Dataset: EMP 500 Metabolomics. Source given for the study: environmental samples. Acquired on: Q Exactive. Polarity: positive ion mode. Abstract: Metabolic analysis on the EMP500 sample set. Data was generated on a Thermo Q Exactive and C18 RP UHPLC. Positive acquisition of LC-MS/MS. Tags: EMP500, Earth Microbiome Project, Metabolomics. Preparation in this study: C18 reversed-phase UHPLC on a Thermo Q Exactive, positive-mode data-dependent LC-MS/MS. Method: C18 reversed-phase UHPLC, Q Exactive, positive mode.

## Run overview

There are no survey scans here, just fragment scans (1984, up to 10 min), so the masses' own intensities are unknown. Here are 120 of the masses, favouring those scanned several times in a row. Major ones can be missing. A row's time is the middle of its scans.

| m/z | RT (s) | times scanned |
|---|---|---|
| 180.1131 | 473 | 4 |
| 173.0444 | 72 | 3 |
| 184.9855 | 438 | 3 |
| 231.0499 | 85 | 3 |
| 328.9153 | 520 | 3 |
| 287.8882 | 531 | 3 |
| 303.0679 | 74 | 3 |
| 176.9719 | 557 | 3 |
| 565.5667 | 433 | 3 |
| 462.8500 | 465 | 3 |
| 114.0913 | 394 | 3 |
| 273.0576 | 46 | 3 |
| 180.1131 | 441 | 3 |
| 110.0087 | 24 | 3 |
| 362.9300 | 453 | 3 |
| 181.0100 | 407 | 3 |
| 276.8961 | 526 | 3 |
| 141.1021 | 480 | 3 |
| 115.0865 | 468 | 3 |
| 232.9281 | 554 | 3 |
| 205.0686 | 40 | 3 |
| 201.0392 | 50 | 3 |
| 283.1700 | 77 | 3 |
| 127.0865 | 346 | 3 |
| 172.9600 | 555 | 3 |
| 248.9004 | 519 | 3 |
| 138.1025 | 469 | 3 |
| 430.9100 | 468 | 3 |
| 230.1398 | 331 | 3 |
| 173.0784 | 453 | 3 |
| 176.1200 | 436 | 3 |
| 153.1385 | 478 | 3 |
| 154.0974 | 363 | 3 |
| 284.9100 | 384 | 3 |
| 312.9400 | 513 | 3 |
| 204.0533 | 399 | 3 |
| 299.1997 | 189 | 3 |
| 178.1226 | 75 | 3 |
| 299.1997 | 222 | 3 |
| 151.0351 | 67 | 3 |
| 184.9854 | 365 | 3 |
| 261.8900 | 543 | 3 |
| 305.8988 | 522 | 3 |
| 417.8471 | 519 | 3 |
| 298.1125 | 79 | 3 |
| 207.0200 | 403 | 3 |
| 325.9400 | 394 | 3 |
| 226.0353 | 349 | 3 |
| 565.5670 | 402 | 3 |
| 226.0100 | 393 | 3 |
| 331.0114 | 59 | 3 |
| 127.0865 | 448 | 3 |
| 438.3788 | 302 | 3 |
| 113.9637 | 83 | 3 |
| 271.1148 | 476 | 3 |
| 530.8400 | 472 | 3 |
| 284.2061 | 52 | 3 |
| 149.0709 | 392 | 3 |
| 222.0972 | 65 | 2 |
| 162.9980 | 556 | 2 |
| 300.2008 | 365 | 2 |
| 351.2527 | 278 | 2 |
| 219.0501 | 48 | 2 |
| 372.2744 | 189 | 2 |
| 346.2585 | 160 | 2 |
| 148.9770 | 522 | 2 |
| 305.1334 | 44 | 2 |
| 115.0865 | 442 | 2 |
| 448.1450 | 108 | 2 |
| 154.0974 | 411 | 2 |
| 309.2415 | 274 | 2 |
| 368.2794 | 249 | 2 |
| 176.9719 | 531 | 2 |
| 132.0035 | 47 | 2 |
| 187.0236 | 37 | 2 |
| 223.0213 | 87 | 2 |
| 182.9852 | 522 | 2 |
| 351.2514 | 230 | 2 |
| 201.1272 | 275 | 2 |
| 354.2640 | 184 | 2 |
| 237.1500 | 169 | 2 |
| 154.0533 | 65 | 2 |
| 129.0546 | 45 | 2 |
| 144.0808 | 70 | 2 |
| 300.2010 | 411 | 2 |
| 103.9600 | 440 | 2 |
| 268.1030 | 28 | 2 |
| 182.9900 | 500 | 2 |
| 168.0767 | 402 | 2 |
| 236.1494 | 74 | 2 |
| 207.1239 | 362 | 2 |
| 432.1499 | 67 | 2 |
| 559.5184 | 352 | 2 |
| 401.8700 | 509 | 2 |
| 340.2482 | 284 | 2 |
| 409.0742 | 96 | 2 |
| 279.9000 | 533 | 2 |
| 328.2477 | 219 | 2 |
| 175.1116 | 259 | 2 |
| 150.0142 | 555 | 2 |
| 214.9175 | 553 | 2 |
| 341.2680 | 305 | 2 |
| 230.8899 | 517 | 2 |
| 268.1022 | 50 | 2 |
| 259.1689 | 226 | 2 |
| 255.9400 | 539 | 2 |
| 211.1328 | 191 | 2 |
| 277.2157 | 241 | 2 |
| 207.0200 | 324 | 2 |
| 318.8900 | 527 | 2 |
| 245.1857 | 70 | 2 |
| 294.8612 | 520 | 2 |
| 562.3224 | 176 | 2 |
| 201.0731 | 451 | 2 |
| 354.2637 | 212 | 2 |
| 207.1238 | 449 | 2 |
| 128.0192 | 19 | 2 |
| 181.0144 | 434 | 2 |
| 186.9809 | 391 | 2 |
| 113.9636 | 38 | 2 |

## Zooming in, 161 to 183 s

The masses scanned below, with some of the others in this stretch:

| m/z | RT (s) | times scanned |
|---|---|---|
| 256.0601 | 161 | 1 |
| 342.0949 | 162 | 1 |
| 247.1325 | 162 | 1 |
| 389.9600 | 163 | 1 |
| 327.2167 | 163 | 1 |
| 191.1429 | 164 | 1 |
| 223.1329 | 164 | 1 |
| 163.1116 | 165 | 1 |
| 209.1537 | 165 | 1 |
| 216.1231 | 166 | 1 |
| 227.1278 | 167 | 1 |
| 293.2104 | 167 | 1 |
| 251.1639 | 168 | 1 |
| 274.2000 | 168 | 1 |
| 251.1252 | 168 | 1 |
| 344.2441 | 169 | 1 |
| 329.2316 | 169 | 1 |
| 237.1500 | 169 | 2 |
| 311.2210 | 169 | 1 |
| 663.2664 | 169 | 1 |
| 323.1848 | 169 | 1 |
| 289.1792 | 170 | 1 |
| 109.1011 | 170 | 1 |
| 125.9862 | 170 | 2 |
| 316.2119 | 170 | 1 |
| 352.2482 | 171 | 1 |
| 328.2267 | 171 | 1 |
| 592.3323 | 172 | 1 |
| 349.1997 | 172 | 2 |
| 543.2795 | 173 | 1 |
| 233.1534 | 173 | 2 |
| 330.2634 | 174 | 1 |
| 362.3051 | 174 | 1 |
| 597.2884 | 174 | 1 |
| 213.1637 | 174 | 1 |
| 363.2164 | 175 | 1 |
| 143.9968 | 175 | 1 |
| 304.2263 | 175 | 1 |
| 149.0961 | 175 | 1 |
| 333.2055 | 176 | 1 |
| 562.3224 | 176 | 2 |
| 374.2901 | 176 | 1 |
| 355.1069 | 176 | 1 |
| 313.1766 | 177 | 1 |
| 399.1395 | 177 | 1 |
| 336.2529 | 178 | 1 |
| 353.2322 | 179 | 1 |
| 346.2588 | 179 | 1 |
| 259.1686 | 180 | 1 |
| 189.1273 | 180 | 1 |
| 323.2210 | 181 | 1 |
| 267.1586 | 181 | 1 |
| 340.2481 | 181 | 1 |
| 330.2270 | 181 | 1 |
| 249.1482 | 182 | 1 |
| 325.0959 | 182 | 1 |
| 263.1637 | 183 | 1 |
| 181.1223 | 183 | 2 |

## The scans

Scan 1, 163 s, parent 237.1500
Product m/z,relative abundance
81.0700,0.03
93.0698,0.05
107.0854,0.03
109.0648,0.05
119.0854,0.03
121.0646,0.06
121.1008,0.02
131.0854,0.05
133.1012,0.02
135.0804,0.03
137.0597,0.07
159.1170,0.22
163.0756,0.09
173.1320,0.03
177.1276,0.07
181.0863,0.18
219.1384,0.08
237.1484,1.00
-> Ion C14H21O3+, likely [M+H]+ of C14H20O3; structure open. Estimated probability 0.86.
Annotated peaks:
81.0700: C6H9+
93.0698: C7H9+
107.0854: C8H11+
109.0648: C7H9O+
119.0854: C9H11+
121.0646: C8H9O+
121.1008: C9H13+
131.0854: C10H11+
133.1012: C10H13+
135.0804: C9H11O+
137.0597: C8H9O2+
159.1170: C12H15+
163.0756: C10H11O2+
173.1320: C13H17+
177.1276: C12H17O+
181.0863: C10H13O3+
219.1384: C14H19O2+
237.1484: C14H21O3+ (precursor)

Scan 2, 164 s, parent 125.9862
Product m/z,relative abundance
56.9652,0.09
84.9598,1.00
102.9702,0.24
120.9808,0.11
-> Likely calcium adduct ion: CaC3H4NO2+. Estimated probability 0.65.

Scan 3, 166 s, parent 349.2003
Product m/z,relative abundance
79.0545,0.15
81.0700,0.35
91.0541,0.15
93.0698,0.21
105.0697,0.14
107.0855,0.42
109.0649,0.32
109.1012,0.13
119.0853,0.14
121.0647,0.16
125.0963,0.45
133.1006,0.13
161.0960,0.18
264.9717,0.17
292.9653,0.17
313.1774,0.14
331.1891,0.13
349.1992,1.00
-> Ion formula C20H29O5+; adduct and structure open. Estimated probability 1.00.
Annotated peaks:
79.0545: C6H7+
81.0700: C6H9+
91.0541: C7H7+
93.0698: C7H9+
105.0697: C8H9+
107.0855: C8H11+
109.0649: C7H9O+
109.1012: C8H13+
119.0853: C9H11+
121.0647: C8H9O+
125.0963: C8H13O+
133.1006: C10H13+
161.0960: C11H13O+
331.1891: C20H27O4+
349.1992: C20H29O5+ (precursor)

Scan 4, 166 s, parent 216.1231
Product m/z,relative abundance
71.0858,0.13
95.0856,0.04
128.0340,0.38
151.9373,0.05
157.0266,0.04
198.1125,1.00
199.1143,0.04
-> Ion C10H18NO4+, likely [M+H]+ of C10H17NO4; structure open. Estimated probability 0.88.
Annotated peaks:
71.0858: C5H11+
95.0856: C7H11+
128.0340: C5H6NO3+
198.1125: C10H16NO3+

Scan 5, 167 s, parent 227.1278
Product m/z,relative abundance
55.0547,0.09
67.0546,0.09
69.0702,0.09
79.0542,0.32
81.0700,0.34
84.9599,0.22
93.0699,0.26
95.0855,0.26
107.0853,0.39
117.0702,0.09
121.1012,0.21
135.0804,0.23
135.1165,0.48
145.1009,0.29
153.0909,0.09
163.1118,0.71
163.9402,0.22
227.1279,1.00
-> Ion formula C12H19O4+; adduct and structure open. Estimated probability 1.00.
Annotated peaks:
55.0547: C4H7+
67.0546: C5H7+
69.0702: C5H9+
79.0542: C6H7+
81.0700: C6H9+
93.0699: C7H9+
95.0855: C7H11+
107.0853: C8H11+
117.0702: C9H9+
121.1012: C9H13+
135.0804: C9H11O+
135.1165: C10H15+
145.1009: C11H13+
153.0909: C9H13O2+
163.1118: C11H15O+
227.1279: C12H19O4+ (precursor)

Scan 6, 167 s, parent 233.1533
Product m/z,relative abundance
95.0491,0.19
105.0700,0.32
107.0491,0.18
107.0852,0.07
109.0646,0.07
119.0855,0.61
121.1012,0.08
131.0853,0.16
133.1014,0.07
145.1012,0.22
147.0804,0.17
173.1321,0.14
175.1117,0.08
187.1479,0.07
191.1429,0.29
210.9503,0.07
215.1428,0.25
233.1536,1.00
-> Ion formula C15H21O2+; adduct and structure open. Estimated probability 0.99.
Annotated peaks:
95.0491: C6H7O+
105.0700: C8H9+
107.0491: C7H7O+
107.0852: C8H11+
109.0646: C7H9O+
119.0855: C9H11+
121.1012: C9H13+
131.0853: C10H11+
133.1014: C10H13+
145.1012: C11H13+
147.0804: C10H11O+
173.1321: C13H17+
175.1117: C12H15O+
187.1479: C14H19+
191.1429: C13H19O+
215.1428: C15H19O+
233.1536: C15H21O2+ (precursor)

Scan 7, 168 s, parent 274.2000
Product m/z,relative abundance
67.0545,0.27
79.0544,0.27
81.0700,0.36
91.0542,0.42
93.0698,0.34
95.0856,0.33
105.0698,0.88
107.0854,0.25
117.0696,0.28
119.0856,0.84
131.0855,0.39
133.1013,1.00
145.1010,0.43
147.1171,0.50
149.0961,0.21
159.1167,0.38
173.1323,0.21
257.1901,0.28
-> Tentative composition C14H28NO4+. Estimated probability 0.78.
Annotated peaks:
67.0545: C5H7+
79.0544: C6H7+
81.0700: C6H9+
91.0542: C7H7+
93.0698: C7H9+
95.0856: C7H11+
105.0698: C8H9+
107.0854: C8H11+
117.0696: C9H9+
119.0856: C9H11+
131.0855: C10H11+
133.1013: C10H13+
145.1010: C11H13+
147.1171: C11H15+
149.0961: C10H13O+
159.1167: C12H15+
173.1323: C13H17+

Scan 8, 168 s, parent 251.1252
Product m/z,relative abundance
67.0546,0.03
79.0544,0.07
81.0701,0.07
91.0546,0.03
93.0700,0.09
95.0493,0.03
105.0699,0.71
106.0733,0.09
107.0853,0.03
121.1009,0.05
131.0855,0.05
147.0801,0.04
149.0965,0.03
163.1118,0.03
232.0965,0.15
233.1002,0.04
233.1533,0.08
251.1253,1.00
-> Ion C12H20NaO4+, likely [M+Na]+ of C12H20O4; structure open. This scan alone may not settle the call. Estimated probability 0.77.
Annotated peaks:
67.0546: C5H7+
79.0544: C6H7+
81.0701: C6H9+
91.0546: C7H7+
93.0700: C7H9+
95.0493: C6H7O+
105.0699: C8H9+
107.0853: C8H11+
121.1009: C9H13+
131.0855: C10H11+
147.0801: C10H11O+
149.0965: C10H13O+
163.1118: C11H15O+
251.1253: C12H20NaO4+ (precursor)

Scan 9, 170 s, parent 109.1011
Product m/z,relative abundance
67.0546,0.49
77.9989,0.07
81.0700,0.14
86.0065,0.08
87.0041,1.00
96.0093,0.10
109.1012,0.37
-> Ion formula C8H13+; adduct and structure open. This scan alone may not settle the call. Some main peaks are unassigned, so the spectrum may be mixed.

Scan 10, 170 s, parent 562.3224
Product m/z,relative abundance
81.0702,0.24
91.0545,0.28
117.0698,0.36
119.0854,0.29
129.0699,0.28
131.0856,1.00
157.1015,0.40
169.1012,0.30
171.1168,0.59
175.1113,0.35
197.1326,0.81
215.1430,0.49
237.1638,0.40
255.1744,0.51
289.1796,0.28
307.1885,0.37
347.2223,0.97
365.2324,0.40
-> Ion C27H48NO11+, likely [M+NH4]+ of C27H44O11; structure open. This scan alone may not settle the call. Estimated probability 0.84.
Annotated peaks:
81.0702: C6H9+
91.0545: C7H7+
117.0698: C9H9+
119.0854: C9H11+
129.0699: C10H9+
131.0856: C10H11+
157.1015: C12H13+
169.1012: C13H13+
171.1168: C13H15+
175.1113: C12H15O+
197.1326: C15H17+
215.1430: C15H19O+
237.1638: C18H21+
255.1744: C18H23O+
289.1796: C18H25O3+
365.2324: C21H33O5+

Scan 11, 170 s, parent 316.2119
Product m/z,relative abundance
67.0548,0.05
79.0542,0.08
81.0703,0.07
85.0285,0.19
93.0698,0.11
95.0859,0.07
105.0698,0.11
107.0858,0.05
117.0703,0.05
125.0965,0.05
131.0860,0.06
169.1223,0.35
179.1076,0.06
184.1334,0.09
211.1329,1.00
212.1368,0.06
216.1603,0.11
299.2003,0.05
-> Tentative composition C16H30NO5+. Estimated probability 0.86.
Candidates for C16H26O5 [M+NH4]+, with the chance of each:
Artemether, COC1OC2OC3(C)CCC4C(C)CCC(C1C)C24OO3 0.26
not listed 0.74
Annotated peaks:
67.0548: C5H7+
79.0542: C6H7+
81.0703: C6H9+
85.0285: C4H5O2+
93.0698: C7H9+
95.0859: C7H11+
105.0698: C8H9+
107.0858: C8H11+
117.0703: C9H9+
125.0965: C8H13O+
131.0860: C10H11+
169.1223: C10H17O2+
184.1334: C10H18NO2+
211.1329: C12H19O3+
216.1603: C11H22NO3+

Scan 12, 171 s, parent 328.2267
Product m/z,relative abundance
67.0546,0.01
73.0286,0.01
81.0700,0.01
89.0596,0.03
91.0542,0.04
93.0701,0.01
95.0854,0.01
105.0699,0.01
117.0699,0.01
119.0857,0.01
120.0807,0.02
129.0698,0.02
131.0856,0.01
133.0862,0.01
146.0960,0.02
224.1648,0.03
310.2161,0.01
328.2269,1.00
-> Ion formula C21H30NO2+; adduct and structure open. Estimated probability 1.00.
Annotated peaks:
67.0546: C5H7+
73.0286: C3H5O2+
81.0700: C6H9+
91.0542: C7H7+
93.0701: C7H9+
95.0854: C7H11+
105.0699: C8H9+
117.0699: C9H9+
119.0857: C9H11+
120.0807: C8H10N+
129.0698: C10H9+
131.0856: C10H11+
146.0960: C10H12N+
224.1648: C13H22NO2+
310.2161: C21H28NO+
328.2269: C21H30NO2+ (precursor)

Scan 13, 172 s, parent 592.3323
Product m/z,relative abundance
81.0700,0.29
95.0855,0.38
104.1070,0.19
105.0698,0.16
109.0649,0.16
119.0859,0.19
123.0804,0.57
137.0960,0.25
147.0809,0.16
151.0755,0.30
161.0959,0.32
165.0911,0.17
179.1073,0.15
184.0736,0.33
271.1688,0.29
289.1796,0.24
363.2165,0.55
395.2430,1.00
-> Low-mass fragments fit 119.0859 C9H11+, 109.0649 C7H9O+, 105.0698 C8H9+, 104.1070 C5H14NO+, 95.0855 C7H11+, 81.0700 C6H9+. Possible markers: 104.1070 (choline). Formula: undetermined. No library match.

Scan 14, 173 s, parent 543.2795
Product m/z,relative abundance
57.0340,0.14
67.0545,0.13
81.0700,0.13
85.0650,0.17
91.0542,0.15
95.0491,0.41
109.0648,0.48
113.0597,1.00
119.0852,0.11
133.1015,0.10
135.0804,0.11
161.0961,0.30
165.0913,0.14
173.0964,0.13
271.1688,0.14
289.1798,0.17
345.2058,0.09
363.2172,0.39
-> Tentative composition C27H43O11+. Estimated probability 0.56.
Annotated peaks:
57.0340: C3H5O+
67.0545: C5H7+
81.0700: C6H9+
85.0650: C5H9O+
91.0542: C7H7+
95.0491: C6H7O+
109.0648: C7H9O+
113.0597: C6H9O2+
119.0852: C9H11+
133.1015: C10H13+
135.0804: C9H11O+
161.0961: C11H13O+
165.0913: C10H13O2+
173.0964: C12H13O+
271.1688: C18H23O2+
289.1798: C18H25O3+
345.2058: C21H29O4+
363.2172: C21H31O5+

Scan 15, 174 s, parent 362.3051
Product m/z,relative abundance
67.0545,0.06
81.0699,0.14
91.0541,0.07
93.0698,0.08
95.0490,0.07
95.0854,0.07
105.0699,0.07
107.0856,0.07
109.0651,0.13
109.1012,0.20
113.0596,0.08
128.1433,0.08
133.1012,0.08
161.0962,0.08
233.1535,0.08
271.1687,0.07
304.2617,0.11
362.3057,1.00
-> Tentative composition C23H40NO2+. Estimated probability 0.89.
Annotated peaks:
67.0545: C5H7+
81.0699: C6H9+
91.0541: C7H7+
93.0698: C7H9+
95.0490: C6H7O+
95.0854: C7H11+
105.0699: C8H9+
107.0856: C8H11+
109.0651: C7H9O+
109.1012: C8H13+
113.0596: C6H9O2+
128.1433: C8H18N+
133.1012: C10H13+
161.0962: C11H13O+
233.1535: C15H21O2+
362.3057: C23H40NO2+ (precursor)

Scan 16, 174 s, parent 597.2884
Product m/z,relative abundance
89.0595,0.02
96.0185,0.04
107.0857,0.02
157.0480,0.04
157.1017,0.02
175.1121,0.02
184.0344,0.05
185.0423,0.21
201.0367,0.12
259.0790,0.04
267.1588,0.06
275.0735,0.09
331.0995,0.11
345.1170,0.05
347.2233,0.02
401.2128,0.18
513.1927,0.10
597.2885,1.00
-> Low-mass fragments fit 157.1017 C12H13+, 107.0857 C8H11+, 96.0185 C3H2N3O+, 89.0595 C4H9O2+. Candidate ion formulas, none certain: C28H46NaO12+ 0.15. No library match.

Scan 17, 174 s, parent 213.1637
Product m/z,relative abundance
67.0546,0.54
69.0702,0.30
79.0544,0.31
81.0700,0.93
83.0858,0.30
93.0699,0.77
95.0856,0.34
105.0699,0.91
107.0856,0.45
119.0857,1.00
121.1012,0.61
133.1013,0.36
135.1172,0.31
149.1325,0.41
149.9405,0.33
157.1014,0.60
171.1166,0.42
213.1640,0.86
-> Tentative composition C16H21+. Estimated probability 0.83.
Annotated peaks:
67.0546: C5H7+
69.0702: C5H9+
79.0544: C6H7+
81.0700: C6H9+
83.0858: C6H11+
93.0699: C7H9+
95.0856: C7H11+
105.0699: C8H9+
107.0856: C8H11+
119.0857: C9H11+
121.1012: C9H13+
133.1013: C10H13+
135.1172: C10H15+
149.1325: C11H17+
157.1014: C12H13+
171.1166: C13H15+
213.1640: C16H21+ (precursor)

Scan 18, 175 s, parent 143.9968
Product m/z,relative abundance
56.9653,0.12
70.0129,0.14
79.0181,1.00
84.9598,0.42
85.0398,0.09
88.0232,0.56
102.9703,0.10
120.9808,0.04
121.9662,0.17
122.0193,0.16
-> Low-mass fragments fit 79.0181 C5H3O+. Formula: undetermined. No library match.

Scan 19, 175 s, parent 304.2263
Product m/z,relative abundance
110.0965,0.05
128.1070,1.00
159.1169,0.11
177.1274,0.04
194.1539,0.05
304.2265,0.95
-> Ion formula C19H30NO2+; adduct and structure open. Estimated probability 0.94.
Annotated peaks:
110.0965: C7H12N+
128.1070: C7H14NO+
159.1169: C12H15+
177.1274: C12H17O+
194.1539: C12H20NO+
304.2265: C19H30NO2+ (precursor)

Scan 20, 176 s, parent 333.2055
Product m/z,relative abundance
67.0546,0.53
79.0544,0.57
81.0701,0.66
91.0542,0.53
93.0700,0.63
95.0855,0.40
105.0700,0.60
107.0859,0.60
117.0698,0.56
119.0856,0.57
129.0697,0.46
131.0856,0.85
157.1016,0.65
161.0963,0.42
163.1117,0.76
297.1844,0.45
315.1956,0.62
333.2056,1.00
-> Ion formula C20H29O4+; adduct and structure open. Estimated probability 1.00.
Annotated peaks:
67.0546: C5H7+
79.0544: C6H7+
81.0701: C6H9+
91.0542: C7H7+
93.0700: C7H9+
95.0855: C7H11+
105.0700: C8H9+
107.0859: C8H11+
117.0698: C9H9+
119.0856: C9H11+
129.0697: C10H9+
131.0856: C10H11+
157.1016: C12H13+
161.0963: C11H13O+
163.1117: C11H15O+
297.1844: C20H25O2+
315.1956: C20H27O3+
333.2056: C20H29O4+ (precursor)

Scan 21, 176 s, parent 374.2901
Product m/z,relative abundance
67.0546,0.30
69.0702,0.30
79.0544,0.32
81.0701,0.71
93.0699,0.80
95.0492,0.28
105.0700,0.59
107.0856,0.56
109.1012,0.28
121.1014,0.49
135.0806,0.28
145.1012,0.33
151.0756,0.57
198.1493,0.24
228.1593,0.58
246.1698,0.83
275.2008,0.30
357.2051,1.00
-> Ion formula C20H40NO5+; adduct and structure open. Estimated probability 0.96.
Annotated peaks:
67.0546: C5H7+
69.0702: C5H9+
79.0544: C6H7+
81.0701: C6H9+
93.0699: C7H9+
95.0492: C6H7O+
105.0700: C8H9+
107.0856: C8H11+
109.1012: C8H13+
121.1014: C9H13+
135.0806: C9H11O+
145.1012: C11H13+
151.0756: C9H11O2+
198.1493: C11H20NO2+
228.1593: C12H22NO3+
246.1698: C12H24NO4+
275.2008: C18H27O2+

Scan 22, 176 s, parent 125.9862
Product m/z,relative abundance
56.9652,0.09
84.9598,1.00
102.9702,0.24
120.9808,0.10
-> Likely calcium adduct ion: CaC3H4NO2+. Estimated probability 0.65.

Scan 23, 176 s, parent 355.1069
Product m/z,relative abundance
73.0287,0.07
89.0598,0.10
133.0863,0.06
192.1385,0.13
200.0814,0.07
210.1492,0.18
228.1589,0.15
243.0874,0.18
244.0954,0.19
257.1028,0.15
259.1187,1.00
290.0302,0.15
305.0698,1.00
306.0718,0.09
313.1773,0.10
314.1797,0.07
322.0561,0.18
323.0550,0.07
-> Ion C14H19N4O5S+, likely [M+H]+ of C14H18N4O5S; structure open. Estimated probability 0.91.
Annotated peaks:
73.0287: C3H5O2+
89.0598: C4H9O2+
133.0863: C6H13O3+
192.1385: C12H18NO+
200.0814: C11H10N3O+
243.0874: C12H11N4O2+
244.0954: C12H12N4O2+•
257.1028: C13H13N4O2+
259.1187: C13H15N4O2+
305.0698: C13H13N4O3S+

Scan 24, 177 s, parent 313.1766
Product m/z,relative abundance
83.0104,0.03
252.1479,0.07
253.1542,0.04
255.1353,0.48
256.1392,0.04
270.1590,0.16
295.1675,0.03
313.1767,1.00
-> Tentative composition C18H26NaO3+. Estimated probability 0.51.
Annotated peaks:
83.0104: C2H4NaO2+
252.1479: C16H21NaO+•
255.1353: C15H20NaO2+
270.1590: C16H23NaO2+•
295.1675: C18H24NaO2+
313.1767: C18H26NaO3+ (precursor)

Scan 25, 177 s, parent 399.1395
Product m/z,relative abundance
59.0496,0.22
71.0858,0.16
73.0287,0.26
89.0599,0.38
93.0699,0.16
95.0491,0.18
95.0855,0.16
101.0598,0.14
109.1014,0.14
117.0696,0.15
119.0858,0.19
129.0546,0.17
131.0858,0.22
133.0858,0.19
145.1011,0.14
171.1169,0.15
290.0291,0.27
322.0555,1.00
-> Candidate ion formulas, none certain: C17H23N2O9+ 0.73. Top candidate: [M+H]+ of C17H22N2O9. Assuming C17H23N2O9+: fragments: 322.0555 C14H12NO8+, 171.1169 C13H15+, 145.1011 C11H13+, 133.0858 C6H13O3+, 131.0858 C10H11+, 129.0546 C6H9O3+, 119.0858 C9H11+, 117.0696 C9H9+, 109.1014 C8H13+, 101.0598 C5H9O2+, 95.0855 C7H11+, 95.0491 C6H7O+, 93.0699 C7H9+, 89.0599 C4H9O2+, 73.0287 C3H5O2+, 71.0858 C5H11+, 59.0496 C3H7O+. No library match.

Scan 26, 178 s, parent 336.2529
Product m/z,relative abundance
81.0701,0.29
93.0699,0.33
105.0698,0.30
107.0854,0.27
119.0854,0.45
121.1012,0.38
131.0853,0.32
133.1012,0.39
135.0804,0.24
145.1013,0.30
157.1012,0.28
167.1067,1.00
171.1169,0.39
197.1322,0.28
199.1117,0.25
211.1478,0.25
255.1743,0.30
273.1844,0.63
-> Ion C20H34NO3+, likely [M+NH4]+ of C20H30O3; structure open. Estimated probability 0.88.
Annotated peaks:
81.0701: C6H9+
93.0699: C7H9+
105.0698: C8H9+
107.0854: C8H11+
119.0854: C9H11+
121.1012: C9H13+
131.0853: C10H11+
133.1012: C10H13+
135.0804: C9H11O+
145.1013: C11H13+
157.1012: C12H13+
167.1067: C10H15O2+
171.1169: C13H15+
255.1743: C18H23O+
273.1844: C18H25O2+

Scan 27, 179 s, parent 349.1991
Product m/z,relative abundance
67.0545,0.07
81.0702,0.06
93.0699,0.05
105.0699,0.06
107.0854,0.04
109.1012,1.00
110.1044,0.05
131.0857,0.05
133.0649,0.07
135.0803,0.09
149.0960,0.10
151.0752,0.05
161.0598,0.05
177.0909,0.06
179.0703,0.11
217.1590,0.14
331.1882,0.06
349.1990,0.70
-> Ion C20H29O5+, likely [M+H]+ of C20H28O5; structure open. Estimated probability 0.74.
Annotated peaks:
67.0545: C5H7+
81.0702: C6H9+
93.0699: C7H9+
105.0699: C8H9+
107.0854: C8H11+
109.1012: C8H13+
131.0857: C10H11+
133.0649: C9H9O+
135.0803: C9H11O+
149.0960: C10H13O+
151.0752: C9H11O2+
161.0598: C10H9O2+
177.0909: C11H13O2+
179.0703: C10H11O3+
217.1590: C15H21O+
349.1990: C20H29O5+ (precursor)

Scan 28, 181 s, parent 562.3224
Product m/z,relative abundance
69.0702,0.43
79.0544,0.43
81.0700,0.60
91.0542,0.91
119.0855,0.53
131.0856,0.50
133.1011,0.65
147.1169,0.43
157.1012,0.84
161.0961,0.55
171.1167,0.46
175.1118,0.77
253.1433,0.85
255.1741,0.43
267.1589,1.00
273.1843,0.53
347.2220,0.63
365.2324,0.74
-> Ion C27H48NO11+, likely [M+NH4]+ of C27H44O11; structure open. Estimated probability 0.97.
Annotated peaks:
69.0702: C5H9+
79.0544: C6H7+
81.0700: C6H9+
91.0542: C7H7+
119.0855: C9H11+
131.0856: C10H11+
133.1011: C10H13+
147.1169: C11H15+
157.1012: C12H13+
161.0961: C11H13O+
171.1167: C13H15+
175.1118: C12H15O+
253.1433: C14H21O4+
255.1741: C18H23O+
267.1589: C15H23O4+
273.1843: C18H25O2+
365.2324: C21H33O5+

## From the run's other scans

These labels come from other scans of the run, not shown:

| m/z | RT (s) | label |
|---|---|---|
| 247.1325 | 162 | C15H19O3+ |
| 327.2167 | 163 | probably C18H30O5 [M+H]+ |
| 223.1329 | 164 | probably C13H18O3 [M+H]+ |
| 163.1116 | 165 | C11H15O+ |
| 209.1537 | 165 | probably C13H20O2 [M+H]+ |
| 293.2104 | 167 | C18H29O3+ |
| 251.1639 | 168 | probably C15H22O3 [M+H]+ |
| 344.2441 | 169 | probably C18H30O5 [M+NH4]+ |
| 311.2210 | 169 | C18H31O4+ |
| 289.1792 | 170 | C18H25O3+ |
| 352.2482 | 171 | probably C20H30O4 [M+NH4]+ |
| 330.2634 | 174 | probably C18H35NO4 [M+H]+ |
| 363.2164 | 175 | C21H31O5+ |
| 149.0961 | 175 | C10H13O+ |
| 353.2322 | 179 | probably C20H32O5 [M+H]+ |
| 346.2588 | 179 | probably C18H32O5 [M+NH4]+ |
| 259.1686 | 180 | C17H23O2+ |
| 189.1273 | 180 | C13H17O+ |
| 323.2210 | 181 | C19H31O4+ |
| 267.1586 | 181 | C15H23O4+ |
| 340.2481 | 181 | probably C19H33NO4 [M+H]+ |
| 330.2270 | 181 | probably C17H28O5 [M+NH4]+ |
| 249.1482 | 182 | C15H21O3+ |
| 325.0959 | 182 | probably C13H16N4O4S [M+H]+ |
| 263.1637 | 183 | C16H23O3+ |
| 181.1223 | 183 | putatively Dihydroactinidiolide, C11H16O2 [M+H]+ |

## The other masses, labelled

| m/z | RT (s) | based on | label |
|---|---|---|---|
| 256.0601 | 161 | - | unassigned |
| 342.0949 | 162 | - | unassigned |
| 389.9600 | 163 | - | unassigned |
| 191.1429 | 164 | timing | probably [M+H-H2O]+ of the molecule that gives 209.1537 (C13H20O2) |
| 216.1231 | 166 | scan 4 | probably C10H17NO4 [M+H]+ |
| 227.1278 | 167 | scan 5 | C12H19O4+ |
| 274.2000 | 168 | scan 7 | tentatively C14H28NO4+ |
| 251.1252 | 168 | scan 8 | probably C12H20O4 [M+Na]+ |
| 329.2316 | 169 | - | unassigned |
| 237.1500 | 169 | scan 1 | probably C14H20O3 [M+H]+ |
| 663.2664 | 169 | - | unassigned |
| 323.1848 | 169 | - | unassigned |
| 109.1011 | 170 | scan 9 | probably C8H13+ (the spectrum may be mixed) |
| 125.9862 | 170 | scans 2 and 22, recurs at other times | probably a calcium adduct ion (perhaps background, or a peak's tail) |
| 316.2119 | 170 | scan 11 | tentatively C16H30NO5+ |
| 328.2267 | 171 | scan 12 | C21H30NO2+ |
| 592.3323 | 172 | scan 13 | unassigned |
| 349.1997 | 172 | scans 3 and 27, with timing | probably C20H28O5 [M+H]+, though it may just be [M+Na]+ of the molecule that gives 344.2441 (C18H30O5) |
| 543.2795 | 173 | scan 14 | tentatively C27H43O11+ |
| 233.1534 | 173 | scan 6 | C15H21O2+ |
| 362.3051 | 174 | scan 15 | tentatively C23H40NO2+ |
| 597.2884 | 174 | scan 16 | unassigned |
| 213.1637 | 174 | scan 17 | tentatively C16H21+ |
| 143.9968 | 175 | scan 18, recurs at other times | unassigned (perhaps background, or a peak's tail) |
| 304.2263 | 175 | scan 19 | C19H30NO2+ |
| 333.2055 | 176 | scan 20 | C20H29O4+ |
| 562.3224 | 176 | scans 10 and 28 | probably C27H44O11 [M+NH4]+ |
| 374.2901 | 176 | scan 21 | C20H40NO5+ |
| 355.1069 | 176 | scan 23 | probably C14H18N4O5S [M+H]+ |
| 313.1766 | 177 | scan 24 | tentatively C18H26NaO3+ |
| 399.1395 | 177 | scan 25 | unassigned |
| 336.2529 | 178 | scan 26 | probably C20H30O3 [M+NH4]+ |

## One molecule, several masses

- At 165 s, 2 masses probably come from one molecule, C13H20O2: 209.1537 [M+H]+ and 191.1429 [M+H-H2O]+.